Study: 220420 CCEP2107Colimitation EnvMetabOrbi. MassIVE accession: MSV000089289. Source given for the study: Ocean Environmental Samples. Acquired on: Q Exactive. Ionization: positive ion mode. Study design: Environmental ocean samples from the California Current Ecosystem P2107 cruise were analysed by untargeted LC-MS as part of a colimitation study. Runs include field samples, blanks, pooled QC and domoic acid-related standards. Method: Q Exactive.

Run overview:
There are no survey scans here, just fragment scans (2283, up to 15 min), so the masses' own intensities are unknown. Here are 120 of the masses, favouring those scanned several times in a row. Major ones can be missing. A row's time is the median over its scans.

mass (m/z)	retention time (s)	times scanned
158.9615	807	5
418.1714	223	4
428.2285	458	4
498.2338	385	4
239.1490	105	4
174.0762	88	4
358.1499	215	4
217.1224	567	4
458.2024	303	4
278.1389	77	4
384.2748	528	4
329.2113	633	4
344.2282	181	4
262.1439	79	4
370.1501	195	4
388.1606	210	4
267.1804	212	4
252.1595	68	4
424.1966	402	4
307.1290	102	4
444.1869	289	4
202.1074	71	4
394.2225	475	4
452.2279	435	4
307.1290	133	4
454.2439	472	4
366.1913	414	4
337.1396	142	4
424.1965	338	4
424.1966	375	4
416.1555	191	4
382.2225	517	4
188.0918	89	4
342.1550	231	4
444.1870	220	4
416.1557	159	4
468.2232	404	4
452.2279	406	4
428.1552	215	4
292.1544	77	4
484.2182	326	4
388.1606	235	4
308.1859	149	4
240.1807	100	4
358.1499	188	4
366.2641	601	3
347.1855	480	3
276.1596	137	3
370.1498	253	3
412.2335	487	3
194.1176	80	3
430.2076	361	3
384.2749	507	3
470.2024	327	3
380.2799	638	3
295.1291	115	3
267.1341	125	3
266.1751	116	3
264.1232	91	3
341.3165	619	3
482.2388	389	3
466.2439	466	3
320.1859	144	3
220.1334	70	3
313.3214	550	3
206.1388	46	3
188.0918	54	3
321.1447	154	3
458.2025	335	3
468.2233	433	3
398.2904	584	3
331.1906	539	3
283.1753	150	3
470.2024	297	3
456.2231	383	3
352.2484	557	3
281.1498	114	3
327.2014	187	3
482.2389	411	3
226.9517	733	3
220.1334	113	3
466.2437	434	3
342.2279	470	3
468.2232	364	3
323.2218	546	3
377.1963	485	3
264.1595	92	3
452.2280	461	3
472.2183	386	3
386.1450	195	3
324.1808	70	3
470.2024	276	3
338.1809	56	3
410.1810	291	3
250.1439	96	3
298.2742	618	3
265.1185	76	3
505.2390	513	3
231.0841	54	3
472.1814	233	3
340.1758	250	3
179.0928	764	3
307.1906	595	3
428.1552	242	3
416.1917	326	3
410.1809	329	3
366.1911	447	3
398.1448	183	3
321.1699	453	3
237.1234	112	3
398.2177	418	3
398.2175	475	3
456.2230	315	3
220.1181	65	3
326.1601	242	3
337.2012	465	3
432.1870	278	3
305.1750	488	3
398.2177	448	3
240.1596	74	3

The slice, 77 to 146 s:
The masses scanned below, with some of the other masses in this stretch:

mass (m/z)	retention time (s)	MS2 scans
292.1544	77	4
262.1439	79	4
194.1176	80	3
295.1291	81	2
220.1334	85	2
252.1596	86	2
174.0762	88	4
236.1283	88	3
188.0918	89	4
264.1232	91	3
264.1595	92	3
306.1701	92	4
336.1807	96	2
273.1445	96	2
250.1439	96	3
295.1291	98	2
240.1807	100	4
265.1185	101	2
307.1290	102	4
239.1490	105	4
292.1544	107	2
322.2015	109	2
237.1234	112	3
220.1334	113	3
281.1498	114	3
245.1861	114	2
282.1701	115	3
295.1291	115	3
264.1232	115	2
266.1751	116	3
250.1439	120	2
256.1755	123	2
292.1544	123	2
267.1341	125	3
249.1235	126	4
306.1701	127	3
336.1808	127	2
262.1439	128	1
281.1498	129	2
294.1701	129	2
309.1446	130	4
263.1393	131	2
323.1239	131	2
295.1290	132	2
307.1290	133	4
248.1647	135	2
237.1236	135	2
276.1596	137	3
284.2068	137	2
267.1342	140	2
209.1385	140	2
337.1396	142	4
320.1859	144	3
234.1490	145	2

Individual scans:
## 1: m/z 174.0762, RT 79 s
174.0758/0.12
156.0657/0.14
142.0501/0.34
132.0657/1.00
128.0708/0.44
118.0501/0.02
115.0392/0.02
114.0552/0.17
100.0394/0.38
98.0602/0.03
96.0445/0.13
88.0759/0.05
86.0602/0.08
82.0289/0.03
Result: C7H12NO4+; most likely C7H11NO4 as [M+H]+. No structure assigned. (p = 0.99).
Assigned peaks:
  86.0602 = C4H8NO+ (C3H4O3 lost)
  88.0759 = C4H10NO+ (C3H2O3 lost)
  96.0445 = C5H6NO+ (C2H6O3 lost)
  100.0394 = C4H6NO2+ (C3H6O2 lost)
  114.0552 = C5H8NO2+ (C2H4O2 lost)
  128.0708 = C6H10NO2+ (CH2O2 lost)
  132.0657 = C5H10NO3+ (C2H2O lost)
  142.0501 = C6H8NO3+ (CH4O lost)
  156.0657 = C7H10NO3+ (H2O lost)
  174.0758 = C7H12NO4+ precursor

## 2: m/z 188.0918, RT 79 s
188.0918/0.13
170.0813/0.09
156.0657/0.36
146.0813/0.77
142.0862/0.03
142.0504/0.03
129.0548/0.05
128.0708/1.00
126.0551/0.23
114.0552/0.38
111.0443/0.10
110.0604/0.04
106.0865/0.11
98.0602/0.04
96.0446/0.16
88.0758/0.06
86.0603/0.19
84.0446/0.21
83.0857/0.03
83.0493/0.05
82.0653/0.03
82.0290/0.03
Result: Ion formula C8H14NO4+; adduct and structure open. (p = 1.00).
Assigned peaks:
  83.0493 = C5H7O+
  84.0446 = C4H6NO+
  86.0603 = C4H8NO+
  88.0758 = C4H10NO+
  96.0446 = C5H6NO+ (C3H8O3 lost)
  98.0602 = C5H8NO+ (C3H6O3 lost)
  106.0865 = C4H12NO2+ (C4H2O2 lost)
  111.0443 = C6H7O2+ (C2H7NO2 lost)
  114.0552 = C5H8NO2+ (C3H6O2 lost)
  126.0551 = C6H8NO2+ (C2H6O2 lost)
  128.0708 = C6H10NO2+ (C2H4O2 lost)
  129.0548 = C6H9O3+ (C2H5NO lost)
  146.0813 = C6H12NO3+ (C2H2O lost)
  156.0657 = C7H10NO3+ (CH4O lost)
  170.0813 = C8H12NO3+ (H2O lost)
  188.0918 = C8H14NO4+ precursor

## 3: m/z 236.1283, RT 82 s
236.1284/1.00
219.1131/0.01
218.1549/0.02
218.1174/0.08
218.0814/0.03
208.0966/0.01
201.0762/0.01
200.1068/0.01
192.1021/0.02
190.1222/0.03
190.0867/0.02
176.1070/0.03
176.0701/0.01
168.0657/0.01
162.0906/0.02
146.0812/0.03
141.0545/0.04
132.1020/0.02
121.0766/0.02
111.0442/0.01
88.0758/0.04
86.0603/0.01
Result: Ion formula C13H18NO3+; adduct and structure open. (p = 0.99).
Assigned peaks:
  86.0603 = C4H8NO+
  88.0758 = C4H10NO+
  111.0442 = C6H7O2+
  132.1020 = C6H14NO2+
  141.0545 = C7H9O3+ (C6H9N lost)
  146.0812 = C6H12NO3+ (C7H6 lost)
  162.0906 = C10H12NO+ (C3H6O2 lost)
  168.0657 = C8H10NO3+ (C5H8 lost)
  176.0701 = C10H10NO2+ (C3H8O lost)
  176.1070 = C11H14NO+ (C2H4O2 lost)
  190.0867 = C11H12NO2+ (C2H6O lost)
  190.1222 = C12H16NO+ (CH2O2 lost)
  192.1021 = C11H14NO2+ (C2H4O lost)
  200.1068 = C13H14NO+ (2 H2O lost)
  208.0966 = C11H14NO3+ (C2H4 lost)
  218.1174 = C13H16NO2+ (H2O lost)
  236.1284 = C13H18NO3+ precursor

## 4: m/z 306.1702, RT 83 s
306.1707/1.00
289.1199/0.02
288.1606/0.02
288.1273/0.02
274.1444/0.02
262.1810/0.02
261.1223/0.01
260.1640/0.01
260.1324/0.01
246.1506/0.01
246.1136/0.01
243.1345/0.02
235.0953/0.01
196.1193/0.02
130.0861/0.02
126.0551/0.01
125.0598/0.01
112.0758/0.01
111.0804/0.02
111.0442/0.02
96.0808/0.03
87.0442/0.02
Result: Ion formula C17H24NO4+; adduct and structure open. (p = 0.98).
Assigned peaks:
  87.0442 = C4H7O2+
  96.0808 = C6H10N+
  111.0442 = C6H7O2+
  111.0804 = C7H11O+
  112.0758 = C6H10NO+
  125.0598 = C7H9O2+
  126.0551 = C6H8NO2+
  130.0861 = C6H12NO2+
  246.1136 = C14H16NO3+ (C3H8O lost)
  260.1640 = C16H22NO2+ (CH2O2 lost)
  262.1810 = C16H24NO2+ (CO2 lost)
  274.1444 = C16H20NO3+ (CH4O lost)
  288.1606 = C17H22NO3+ (H2O lost)
  306.1707 = C17H24NO4+ precursor

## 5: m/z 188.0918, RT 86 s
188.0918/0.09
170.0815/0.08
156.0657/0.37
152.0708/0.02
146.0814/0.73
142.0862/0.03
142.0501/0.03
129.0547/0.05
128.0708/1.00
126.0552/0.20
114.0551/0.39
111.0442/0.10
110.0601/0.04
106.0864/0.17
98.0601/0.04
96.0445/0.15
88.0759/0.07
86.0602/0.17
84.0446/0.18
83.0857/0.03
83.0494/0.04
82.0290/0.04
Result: Ion formula C8H14NO4+; adduct and structure open. (p = 1.00).
Assigned peaks:
  84.0446 = C4H6NO+
  86.0602 = C4H8NO+
  88.0759 = C4H10NO+
  96.0445 = C5H6NO+ (C3H8O3 lost)
  98.0601 = C5H8NO+ (C3H6O3 lost)
  106.0864 = C4H12NO2+ (C4H2O2 lost)
  111.0442 = C6H7O2+ (C2H7NO2 lost)
  114.0551 = C5H8NO2+ (C3H6O2 lost)
  126.0552 = C6H8NO2+ (C2H6O2 lost)
  128.0708 = C6H10NO2+ (C2H4O2 lost)
  129.0547 = C6H9O3+ (C2H5NO lost)
  146.0814 = C6H12NO3+ (C2H2O lost)
  156.0657 = C7H10NO3+ (CH4O lost)
  170.0815 = C8H12NO3+ (H2O lost)
  188.0918 = C8H14NO4+ precursor

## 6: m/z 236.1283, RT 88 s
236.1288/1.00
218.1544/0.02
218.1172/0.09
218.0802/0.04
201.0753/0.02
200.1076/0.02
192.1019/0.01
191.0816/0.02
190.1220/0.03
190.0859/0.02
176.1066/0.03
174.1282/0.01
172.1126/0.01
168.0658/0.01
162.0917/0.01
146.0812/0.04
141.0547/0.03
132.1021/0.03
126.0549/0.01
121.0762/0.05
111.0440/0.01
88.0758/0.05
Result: Ion formula C13H18NO3+; adduct and structure open. (p = 0.99).
Assigned peaks:
  88.0758 = C4H10NO+
  111.0440 = C6H7O2+
  126.0549 = C6H8NO2+
  132.1021 = C6H14NO2+
  141.0547 = C7H9O3+ (C6H9N lost)
  146.0812 = C6H12NO3+ (C7H6 lost)
  162.0917 = C10H12NO+ (C3H6O2 lost)
  168.0658 = C8H10NO3+ (C5H8 lost)
  172.1126 = C12H14N+ (CH2O2 + H2O lost)
  174.1282 = C12H16N+ (CH2O3 lost)
  176.1066 = C11H14NO+ (C2H4O2 lost)
  190.0859 = C11H12NO2+ (C2H6O lost)
  190.1220 = C12H16NO+ (CH2O2 lost)
  192.1019 = C11H14NO2+ (C2H4O lost)
  200.1076 = C13H14NO+ (2 H2O lost)
  218.1172 = C13H16NO2+ (H2O lost)
  236.1288 = C13H18NO3+ precursor

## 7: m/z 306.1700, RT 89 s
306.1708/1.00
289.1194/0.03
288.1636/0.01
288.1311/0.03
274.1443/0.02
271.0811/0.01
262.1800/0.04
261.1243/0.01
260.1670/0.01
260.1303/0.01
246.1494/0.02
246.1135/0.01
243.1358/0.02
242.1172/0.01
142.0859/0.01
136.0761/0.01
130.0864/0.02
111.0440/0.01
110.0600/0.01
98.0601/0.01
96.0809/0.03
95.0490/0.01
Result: Ion formula C17H24NO4+; adduct and structure open. (p = 0.98).
Assigned peaks:
  95.0490 = C6H7O+
  96.0809 = C6H10N+
  98.0601 = C5H8NO+
  110.0600 = C6H8NO+
  111.0440 = C6H7O2+
  130.0864 = C6H12NO2+
  136.0761 = C8H10NO+
  142.0859 = C7H12NO2+
  242.1172 = C15H16NO2+
  246.1135 = C14H16NO3+ (C3H8O lost)
  246.1494 = C15H20NO2+ (C2H4O2 lost)
  262.1800 = C16H24NO2+ (CO2 lost)
  274.1443 = C16H20NO3+ (CH4O lost)
  306.1708 = C17H24NO4+ precursor

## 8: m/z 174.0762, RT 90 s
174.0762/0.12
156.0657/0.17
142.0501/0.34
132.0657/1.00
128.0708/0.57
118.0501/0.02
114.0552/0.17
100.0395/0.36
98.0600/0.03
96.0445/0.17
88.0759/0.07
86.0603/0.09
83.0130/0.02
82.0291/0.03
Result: C7H12NO4+; most likely C7H11NO4 as [M+H]+. No structure assigned. (p = 1.00). Class: Carboxylic acids and derivatives.
Assigned peaks:
  86.0603 = C4H8NO+ (C3H4O3 lost)
  88.0759 = C4H10NO+ (C3H2O3 lost)
  96.0445 = C5H6NO+ (C2H6O3 lost)
  100.0395 = C4H6NO2+ (C3H6O2 lost)
  114.0552 = C5H8NO2+ (C2H4O2 lost)
  128.0708 = C6H10NO2+ (CH2O2 lost)
  132.0657 = C5H10NO3+ (C2H2O lost)
  142.0501 = C6H8NO3+ (CH4O lost)
  156.0657 = C7H10NO3+ (H2O lost)
  174.0762 = C7H12NO4+ precursor

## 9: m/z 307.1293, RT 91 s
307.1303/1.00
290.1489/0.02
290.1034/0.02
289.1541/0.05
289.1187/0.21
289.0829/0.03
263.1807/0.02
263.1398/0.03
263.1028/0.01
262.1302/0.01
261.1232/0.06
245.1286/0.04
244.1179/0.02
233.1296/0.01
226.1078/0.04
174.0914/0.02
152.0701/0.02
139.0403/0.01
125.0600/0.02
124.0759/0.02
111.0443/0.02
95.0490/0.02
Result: Ion formula C15H19N2O5+; adduct and structure open. (p = 1.00).
Assigned peaks:
  95.0490 = C6H7O+
  111.0443 = C6H7O2+
  124.0759 = C7H10NO+
  125.0600 = C7H9O2+
  152.0701 = C8H10NO2+
  174.0914 = C11H12NO+
  226.1078 = C11H16NO4+ (C4H3NO lost)
  233.1296 = C13H17N2O2+ (C2H2O3 lost)
  245.1286 = C14H17N2O2+ (CH2O3 lost)
  261.1232 = C14H17N2O3+ (CH2O2 lost)
  263.1028 = C13H15N2O4+ (C2H4O lost)
  263.1398 = C14H19N2O3+ (CO2 lost)
  289.1187 = C15H17N2O4+ (H2O lost)
  290.1034 = C15H16NO5+ (NH3 lost)
  307.1303 = C15H19N2O5+ precursor

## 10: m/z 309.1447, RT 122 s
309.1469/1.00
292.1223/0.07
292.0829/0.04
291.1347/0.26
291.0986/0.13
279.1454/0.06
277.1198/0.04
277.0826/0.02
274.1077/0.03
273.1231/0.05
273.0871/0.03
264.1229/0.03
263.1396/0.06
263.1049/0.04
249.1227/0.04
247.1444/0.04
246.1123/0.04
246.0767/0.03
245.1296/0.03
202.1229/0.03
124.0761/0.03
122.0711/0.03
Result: Neutral losses: H2O to 291.1347, 2 H2O to 273.1231, CH2O2 to 263.1396, C2H4O2 to 249.1227. Fragments with one fitting formula: 124.0761 C7H10NO+, 122.0711 C6H8N3+. No formula scored well. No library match.

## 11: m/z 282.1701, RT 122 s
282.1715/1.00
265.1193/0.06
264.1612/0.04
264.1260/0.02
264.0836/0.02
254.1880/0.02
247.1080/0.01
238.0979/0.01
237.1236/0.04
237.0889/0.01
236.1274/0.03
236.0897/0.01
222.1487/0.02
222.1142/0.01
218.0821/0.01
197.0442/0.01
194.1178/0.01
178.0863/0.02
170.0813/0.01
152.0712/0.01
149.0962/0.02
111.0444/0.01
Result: Best ion formula, uncertain: C15H24NO4+.

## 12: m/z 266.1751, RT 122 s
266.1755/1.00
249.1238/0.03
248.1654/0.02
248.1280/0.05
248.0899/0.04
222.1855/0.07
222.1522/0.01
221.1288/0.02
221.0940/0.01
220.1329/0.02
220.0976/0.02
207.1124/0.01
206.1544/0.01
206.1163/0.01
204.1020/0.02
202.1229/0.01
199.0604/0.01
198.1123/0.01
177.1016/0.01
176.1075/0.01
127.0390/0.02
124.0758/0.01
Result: Ion formula C15H24NO3+; adduct and structure open. This scan alone may not settle the call.

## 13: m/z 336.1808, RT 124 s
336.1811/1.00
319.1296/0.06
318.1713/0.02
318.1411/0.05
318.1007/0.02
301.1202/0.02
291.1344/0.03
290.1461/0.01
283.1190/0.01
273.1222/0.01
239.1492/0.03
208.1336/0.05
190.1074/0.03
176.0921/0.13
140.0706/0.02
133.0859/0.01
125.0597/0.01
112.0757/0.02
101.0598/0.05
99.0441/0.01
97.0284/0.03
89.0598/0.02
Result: Best ion formula, uncertain: C18H26NO5+. The call may need more than this one scan. (p = 0.65).
Assigned peaks:
  97.0284 = C5H5O2+
  99.0441 = C5H7O2+
  101.0598 = C5H9O2+
  125.0597 = C7H9O2+
  176.0921 = C7H14NO4+
  190.1074 = C8H16NO4+
  208.1336 = C12H18NO2+
  318.1713 = C18H24NO4+ (H2O lost)
  336.1811 = C18H26NO5+ precursor

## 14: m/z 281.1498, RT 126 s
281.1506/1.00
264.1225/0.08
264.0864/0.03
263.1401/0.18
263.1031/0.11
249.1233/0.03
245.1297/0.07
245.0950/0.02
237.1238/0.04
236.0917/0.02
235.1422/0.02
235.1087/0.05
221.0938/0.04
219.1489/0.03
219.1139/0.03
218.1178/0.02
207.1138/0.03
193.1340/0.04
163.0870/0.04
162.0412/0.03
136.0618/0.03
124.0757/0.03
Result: Ion formula C14H21N2O4+; adduct and structure open. This scan alone may not settle the call. (p = 0.93).
Assigned peaks:
  124.0757 = C7H10NO+
  163.0870 = C9H11N2O+
  193.1340 = C11H17N2O+ (C3H4O3 lost)
  207.1138 = C11H15N2O2+ (C3H6O2 lost)
  218.1178 = C13H16NO2+ (CH5NO2 lost)
  219.1139 = C12H15N2O2+ (C2H6O2 lost)
  219.1489 = C13H19N2O+ (CH2O3 lost)
  235.1087 = C12H15N2O3+ (C2H6O lost)
  236.0917 = C12H14NO4+ (C2H7N lost)
  237.1238 = C12H17N2O3+ (C2H4O lost)
  245.1297 = C14H17N2O2+ (2 H2O lost)
  249.1233 = C13H17N2O3+ (CH4O lost)
  263.1401 = C14H19N2O3+ (H2O lost)
  264.1225 = C14H18NO4+ (NH3 lost)
  281.1506 = C14H21N2O4+ precursor

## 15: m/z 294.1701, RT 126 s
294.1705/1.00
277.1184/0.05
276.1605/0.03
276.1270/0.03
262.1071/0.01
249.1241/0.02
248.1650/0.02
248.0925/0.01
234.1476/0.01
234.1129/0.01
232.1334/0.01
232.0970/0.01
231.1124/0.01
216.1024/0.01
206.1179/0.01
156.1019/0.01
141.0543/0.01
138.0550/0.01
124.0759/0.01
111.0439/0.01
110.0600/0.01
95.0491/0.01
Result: Best ion formula, uncertain: C16H24NO4+. (p = 0.81).
Assigned peaks:
  95.0491 = C6H7O+
  110.0600 = C6H8NO+
  111.0439 = C6H7O2+
  124.0759 = C7H10NO+
  138.0550 = C7H8NO2+
  141.0543 = C7H9O3+
  156.1019 = C8H14NO2+
  206.1179 = C12H16NO2+ (C4H8O2 lost)
  216.1024 = C13H14NO2+
  232.0970 = C13H14NO3+
  232.1334 = C14H18NO2+ (C2H6O2 lost)
  234.1129 = C13H16NO3+ (C3H8O lost)
  248.1650 = C15H22NO2+ (CH2O2 lost)
  276.1605 = C16H22NO3+ (H2O lost)
  294.1705 = C16H24NO4+ precursor

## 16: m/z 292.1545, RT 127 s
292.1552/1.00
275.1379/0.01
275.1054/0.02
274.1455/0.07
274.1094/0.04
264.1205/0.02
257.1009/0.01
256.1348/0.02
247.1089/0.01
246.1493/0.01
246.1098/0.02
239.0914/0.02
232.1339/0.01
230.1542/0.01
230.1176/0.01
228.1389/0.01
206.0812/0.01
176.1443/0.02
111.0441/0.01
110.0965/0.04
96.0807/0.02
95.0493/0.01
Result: C16H22NO4+; most likely C16H21NO4 as [M+H]+. No structure assigned. (p = 0.82).
Assigned peaks:
  95.0493 = C6H7O+
  96.0807 = C6H10N+
  110.0965 = C7H12N+
  111.0441 = C6H7O2+
  176.1443 = C12H18N+
  206.0812 = C11H12NO3+ (C5H10O lost)
  228.1389 = C15H18NO+ (CH2O2 + H2O lost)
  230.1176 = C14H16NO2+ (C2H6O2 lost)
  230.1542 = C15H20NO+ (CH2O3 lost)
  232.1339 = C14H18NO2+ (C2H4O2 lost)
  246.1493 = C15H20NO2+ (CH2O2 lost)
  292.1552 = C16H22NO4+ precursor

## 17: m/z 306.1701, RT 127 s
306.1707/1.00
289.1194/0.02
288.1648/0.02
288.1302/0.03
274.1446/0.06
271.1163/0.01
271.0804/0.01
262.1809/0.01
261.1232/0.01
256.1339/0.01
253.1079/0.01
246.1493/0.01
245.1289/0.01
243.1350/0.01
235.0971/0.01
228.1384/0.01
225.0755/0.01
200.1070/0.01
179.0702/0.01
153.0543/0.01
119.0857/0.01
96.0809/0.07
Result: C17H24NO4+; most likely C17H23NO4 as [M+H]+. No structure assigned. (p = 0.88).
Chance of each structure for C17H23NO4 [M+H]+:
  18% COC1CC=C2CCN3CCCC4(O)COC(=O)C=C4C23C1
  82% none of these
Assigned peaks:
  96.0809 = C6H10N+
  119.0857 = C9H11+
  153.0543 = C8H9O3+
  179.0702 = C10H11O3+
  200.1070 = C13H14NO+
  228.1384 = C15H18NO+ (C2H6O3 lost)
  235.0971 = C13H15O4+ (C4H9N lost)
  246.1493 = C15H20NO2+ (C2H4O2 lost)
  256.1339 = C16H18NO2+
  262.1809 = C16H24NO2+ (CO2 lost)
  274.1446 = C16H20NO3+ (CH4O lost)
  306.1707 = C17H24NO4+ precursor

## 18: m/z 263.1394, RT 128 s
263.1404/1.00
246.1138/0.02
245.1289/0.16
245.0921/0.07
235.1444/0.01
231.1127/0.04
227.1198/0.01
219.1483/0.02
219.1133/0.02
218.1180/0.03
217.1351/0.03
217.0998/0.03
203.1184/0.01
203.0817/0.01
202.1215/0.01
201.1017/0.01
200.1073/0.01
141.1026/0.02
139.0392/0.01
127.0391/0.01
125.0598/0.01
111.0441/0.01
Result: Best ion formula, uncertain: C14H19N2O3+. (p = 0.90).
Assigned peaks:
  111.0441 = C6H7O2+
  125.0598 = C7H9O2+
  127.0391 = C6H7O3+
  139.0392 = C7H7O3+
  141.1026 = C7H13N2O+
  200.1073 = C13H14NO+ (CH5NO2 lost)
  201.1017 = C12H13N2O+ (C2H6O2 lost)
  203.0817 = C11H11N2O2+ (C3H8O lost)
  203.1184 = C12H15N2O+ (C2H4O2 lost)
  218.1180 = C13H16NO2+ (CH3NO lost)
  219.1133 = C12H15N2O2+ (C2H4O lost)
  231.1127 = C13H15N2O2+ (CH4O lost)
  235.1444 = C13H19N2O2+ (CO lost)
  245.1289 = C14H17N2O2+ (H2O lost)
  263.1404 = C14H19N2O3+ precursor

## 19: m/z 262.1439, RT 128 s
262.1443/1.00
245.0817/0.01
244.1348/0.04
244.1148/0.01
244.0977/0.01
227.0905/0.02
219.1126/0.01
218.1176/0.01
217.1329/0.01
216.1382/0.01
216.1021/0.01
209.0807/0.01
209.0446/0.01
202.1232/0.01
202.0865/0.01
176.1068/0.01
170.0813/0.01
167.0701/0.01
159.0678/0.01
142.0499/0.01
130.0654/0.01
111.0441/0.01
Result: C15H20NO3+; most likely C15H19NO3 as [M+H]+. No structure assigned. (p = 0.80).
Assigned peaks:
  111.0441 = C6H7O2+
  130.0654 = C9H8N+
  142.0499 = C6H8NO3+
  159.0678 = C10H9NO+•
  167.0701 = C9H11O3+ (C6H9N lost)
  170.0813 = C8H12NO3+ (C7H8 lost)
  176.1068 = C11H14NO+ (C4H6O2 lost)
  202.0865 = C12H12NO2+ (C3H8O lost)
  202.1232 = C13H16NO+ (C2H4O2 lost)
  216.1021 = C13H14NO2+ (C2H6O lost)
  216.1382 = C14H18NO+ (CH2O2 lost)
  218.1176 = C13H16NO2+ (C2H4O lost)
  262.1443 = C15H20NO3+ precursor

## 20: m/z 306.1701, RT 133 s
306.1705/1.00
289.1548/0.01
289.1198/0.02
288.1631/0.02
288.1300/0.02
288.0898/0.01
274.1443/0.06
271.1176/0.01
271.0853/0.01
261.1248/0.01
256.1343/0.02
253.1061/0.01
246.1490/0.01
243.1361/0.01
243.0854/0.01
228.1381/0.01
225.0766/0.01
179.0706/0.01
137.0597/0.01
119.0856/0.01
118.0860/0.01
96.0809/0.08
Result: [M+H]+ of C17H23NO4; a weak lead is COC1CC=C2CCN3CCCC4(O)COC(=O)C=C4C23C1 or something close to it. (p = 0.50).
Chance of each structure for C17H23NO4 [M+H]+:
  18% COC1CC=C2CCN3CCCC4(O)COC(=O)C=C4C23C1
  82% none of these
Assigned peaks:
  96.0809 = C6H10N+
  118.0860 = C5H12NO2+
  119.0856 = C9H11+
  137.0597 = C8H9O2+
  179.0706 = C10H11O3+
  228.1381 = C15H18NO+ (C2H6O3 lost)
  246.1490 = C15H20NO2+ (C2H4O2 lost)
  256.1343 = C16H18NO2+
  274.1443 = C16H20NO3+ (CH4O lost)
  306.1705 = C17H24NO4+ precursor

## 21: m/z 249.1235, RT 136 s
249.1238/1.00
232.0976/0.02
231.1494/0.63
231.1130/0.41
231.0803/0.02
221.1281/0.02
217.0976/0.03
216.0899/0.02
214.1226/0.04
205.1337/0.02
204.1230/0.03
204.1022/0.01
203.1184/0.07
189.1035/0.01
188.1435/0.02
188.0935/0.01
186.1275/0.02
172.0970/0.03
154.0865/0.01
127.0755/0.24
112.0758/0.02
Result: Ion formula C13H17N2O3+; adduct and structure open. (p = 0.96).
Chance of each structure:
  5% CC(NCCc1c[nH]c2ccc(O)cc12)C(=O)O as [M+H]+
  4% jenamidine B, CC(=CC(C)O)C1=CC(=O)N2CCCC(=O)C2(O)N1 as [M+H-H2O]+
  3% Cc1c(CO)c2c(n1C)C(=O)C=C(N(C)C)C2=O as [M+H]+
  88% none of these
Assigned peaks:
  127.0755 = C7H11O2+
  172.0970 = C8H14NO3+ (C5H3N lost)
  203.1184 = C12H15N2O+ (CH2O2 lost)
  217.0976 = C12H13N2O2+ (CH4O lost)
  231.1130 = C13H15N2O2+ (H2O lost)
  249.1238 = C13H17N2O3+ precursor

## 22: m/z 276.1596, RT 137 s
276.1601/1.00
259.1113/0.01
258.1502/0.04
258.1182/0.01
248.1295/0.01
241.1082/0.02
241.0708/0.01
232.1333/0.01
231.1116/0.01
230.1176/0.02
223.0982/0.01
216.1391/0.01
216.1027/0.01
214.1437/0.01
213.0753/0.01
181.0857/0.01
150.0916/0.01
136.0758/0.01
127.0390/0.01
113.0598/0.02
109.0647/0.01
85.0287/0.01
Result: Ion formula C16H22NO3+; adduct and structure open. (p = 0.98).
Assigned peaks:
  85.0287 = C4H5O2+
  109.0647 = C7H9O+
  113.0598 = C6H9O2+
  127.0390 = C6H7O3+
  136.0758 = C8H10NO+
  150.0916 = C9H12NO+
  181.0857 = C10H13O3+ (C6H9N lost)
  216.1027 = C13H14NO2+ (C3H8O lost)
  216.1391 = C14H18NO+ (C2H4O2 lost)
  230.1176 = C14H16NO2+ (C2H6O lost)
  232.1333 = C14H18NO2+ (C2H4O lost)
  276.1601 = C16H22NO3+ precursor

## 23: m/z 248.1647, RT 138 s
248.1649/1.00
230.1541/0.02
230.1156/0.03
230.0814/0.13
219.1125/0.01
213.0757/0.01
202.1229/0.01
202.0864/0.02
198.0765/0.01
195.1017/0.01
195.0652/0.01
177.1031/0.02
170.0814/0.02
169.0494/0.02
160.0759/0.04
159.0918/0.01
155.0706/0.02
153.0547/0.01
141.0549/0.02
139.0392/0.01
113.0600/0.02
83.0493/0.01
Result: Best ion formula, uncertain: C15H22NO2+.

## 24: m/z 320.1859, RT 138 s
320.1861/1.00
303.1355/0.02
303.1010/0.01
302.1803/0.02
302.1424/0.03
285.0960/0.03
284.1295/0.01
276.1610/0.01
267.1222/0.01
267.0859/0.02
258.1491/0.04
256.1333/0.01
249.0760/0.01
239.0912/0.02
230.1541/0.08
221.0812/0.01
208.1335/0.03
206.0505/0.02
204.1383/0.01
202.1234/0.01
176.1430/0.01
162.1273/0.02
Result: Best ion formula, uncertain: C18H26NO4+. (p = 0.84).
Assigned peaks:
  162.1273 = C11H16N+
  176.1430 = C12H18N+
  202.1234 = C13H16NO+
  204.1383 = C13H18NO+
  208.1335 = C12H18NO2+
  221.0812 = C12H13O4+ (C6H13N lost)
  230.1541 = C15H20NO+ (C3H6O3 lost)
  256.1333 = C16H18NO2+
  258.1491 = C16H20NO2+ (C2H6O2 lost)
  320.1861 = C18H26NO4+ precursor

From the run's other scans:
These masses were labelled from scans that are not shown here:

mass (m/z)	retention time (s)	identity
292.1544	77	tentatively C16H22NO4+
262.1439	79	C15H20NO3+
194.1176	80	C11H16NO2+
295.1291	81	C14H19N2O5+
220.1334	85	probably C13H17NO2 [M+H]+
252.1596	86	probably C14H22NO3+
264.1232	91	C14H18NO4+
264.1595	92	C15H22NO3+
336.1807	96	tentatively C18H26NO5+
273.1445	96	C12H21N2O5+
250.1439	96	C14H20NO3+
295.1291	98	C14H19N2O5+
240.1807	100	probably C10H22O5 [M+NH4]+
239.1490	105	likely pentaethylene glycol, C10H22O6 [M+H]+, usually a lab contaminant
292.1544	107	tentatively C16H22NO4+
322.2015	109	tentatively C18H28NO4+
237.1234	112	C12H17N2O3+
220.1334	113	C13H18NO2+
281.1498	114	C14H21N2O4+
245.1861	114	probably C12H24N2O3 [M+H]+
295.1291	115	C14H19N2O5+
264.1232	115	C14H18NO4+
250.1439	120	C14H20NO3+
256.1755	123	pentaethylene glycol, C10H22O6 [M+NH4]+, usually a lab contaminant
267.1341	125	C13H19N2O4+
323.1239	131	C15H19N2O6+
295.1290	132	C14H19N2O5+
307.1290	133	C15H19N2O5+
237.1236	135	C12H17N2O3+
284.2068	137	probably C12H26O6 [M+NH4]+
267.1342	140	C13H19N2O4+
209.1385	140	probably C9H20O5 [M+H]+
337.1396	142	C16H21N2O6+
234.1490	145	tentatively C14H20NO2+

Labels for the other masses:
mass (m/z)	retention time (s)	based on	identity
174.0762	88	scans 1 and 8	probably C7H11NO4 [M+H]+
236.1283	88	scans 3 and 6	C13H18NO3+
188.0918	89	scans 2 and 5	C8H14NO4+
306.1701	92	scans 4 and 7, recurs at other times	C17H24NO4+ (perhaps background, or a peak's tail)
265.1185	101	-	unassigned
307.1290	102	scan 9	C15H19N2O5+
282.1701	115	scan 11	tentatively C15H24NO4+
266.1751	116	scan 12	probably C15H24NO3+
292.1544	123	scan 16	probably C16H21NO4 [M+H]+
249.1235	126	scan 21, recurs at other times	C13H17N2O3+ (perhaps background, or a peak's tail)
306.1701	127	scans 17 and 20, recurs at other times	tentatively COC1CC=C2CCN3CCCC4(O)COC(=O)C=C4C23C1 or an isomer, C17H23NO4 [M+H]+ (perhaps background, or a peak's tail)
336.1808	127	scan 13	tentatively C18H26NO5+
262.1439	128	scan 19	probably C15H19NO3 [M+H]+
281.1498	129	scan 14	probably C14H21N2O4+
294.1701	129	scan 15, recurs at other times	tentatively C16H24NO4+ (perhaps background, or a peak's tail)
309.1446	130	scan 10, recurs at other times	unassigned (perhaps background, or a peak's tail)
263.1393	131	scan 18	tentatively C14H19N2O3+
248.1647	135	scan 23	tentatively C15H22NO2+
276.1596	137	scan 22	C16H22NO3+
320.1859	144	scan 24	tentatively C18H26NO4+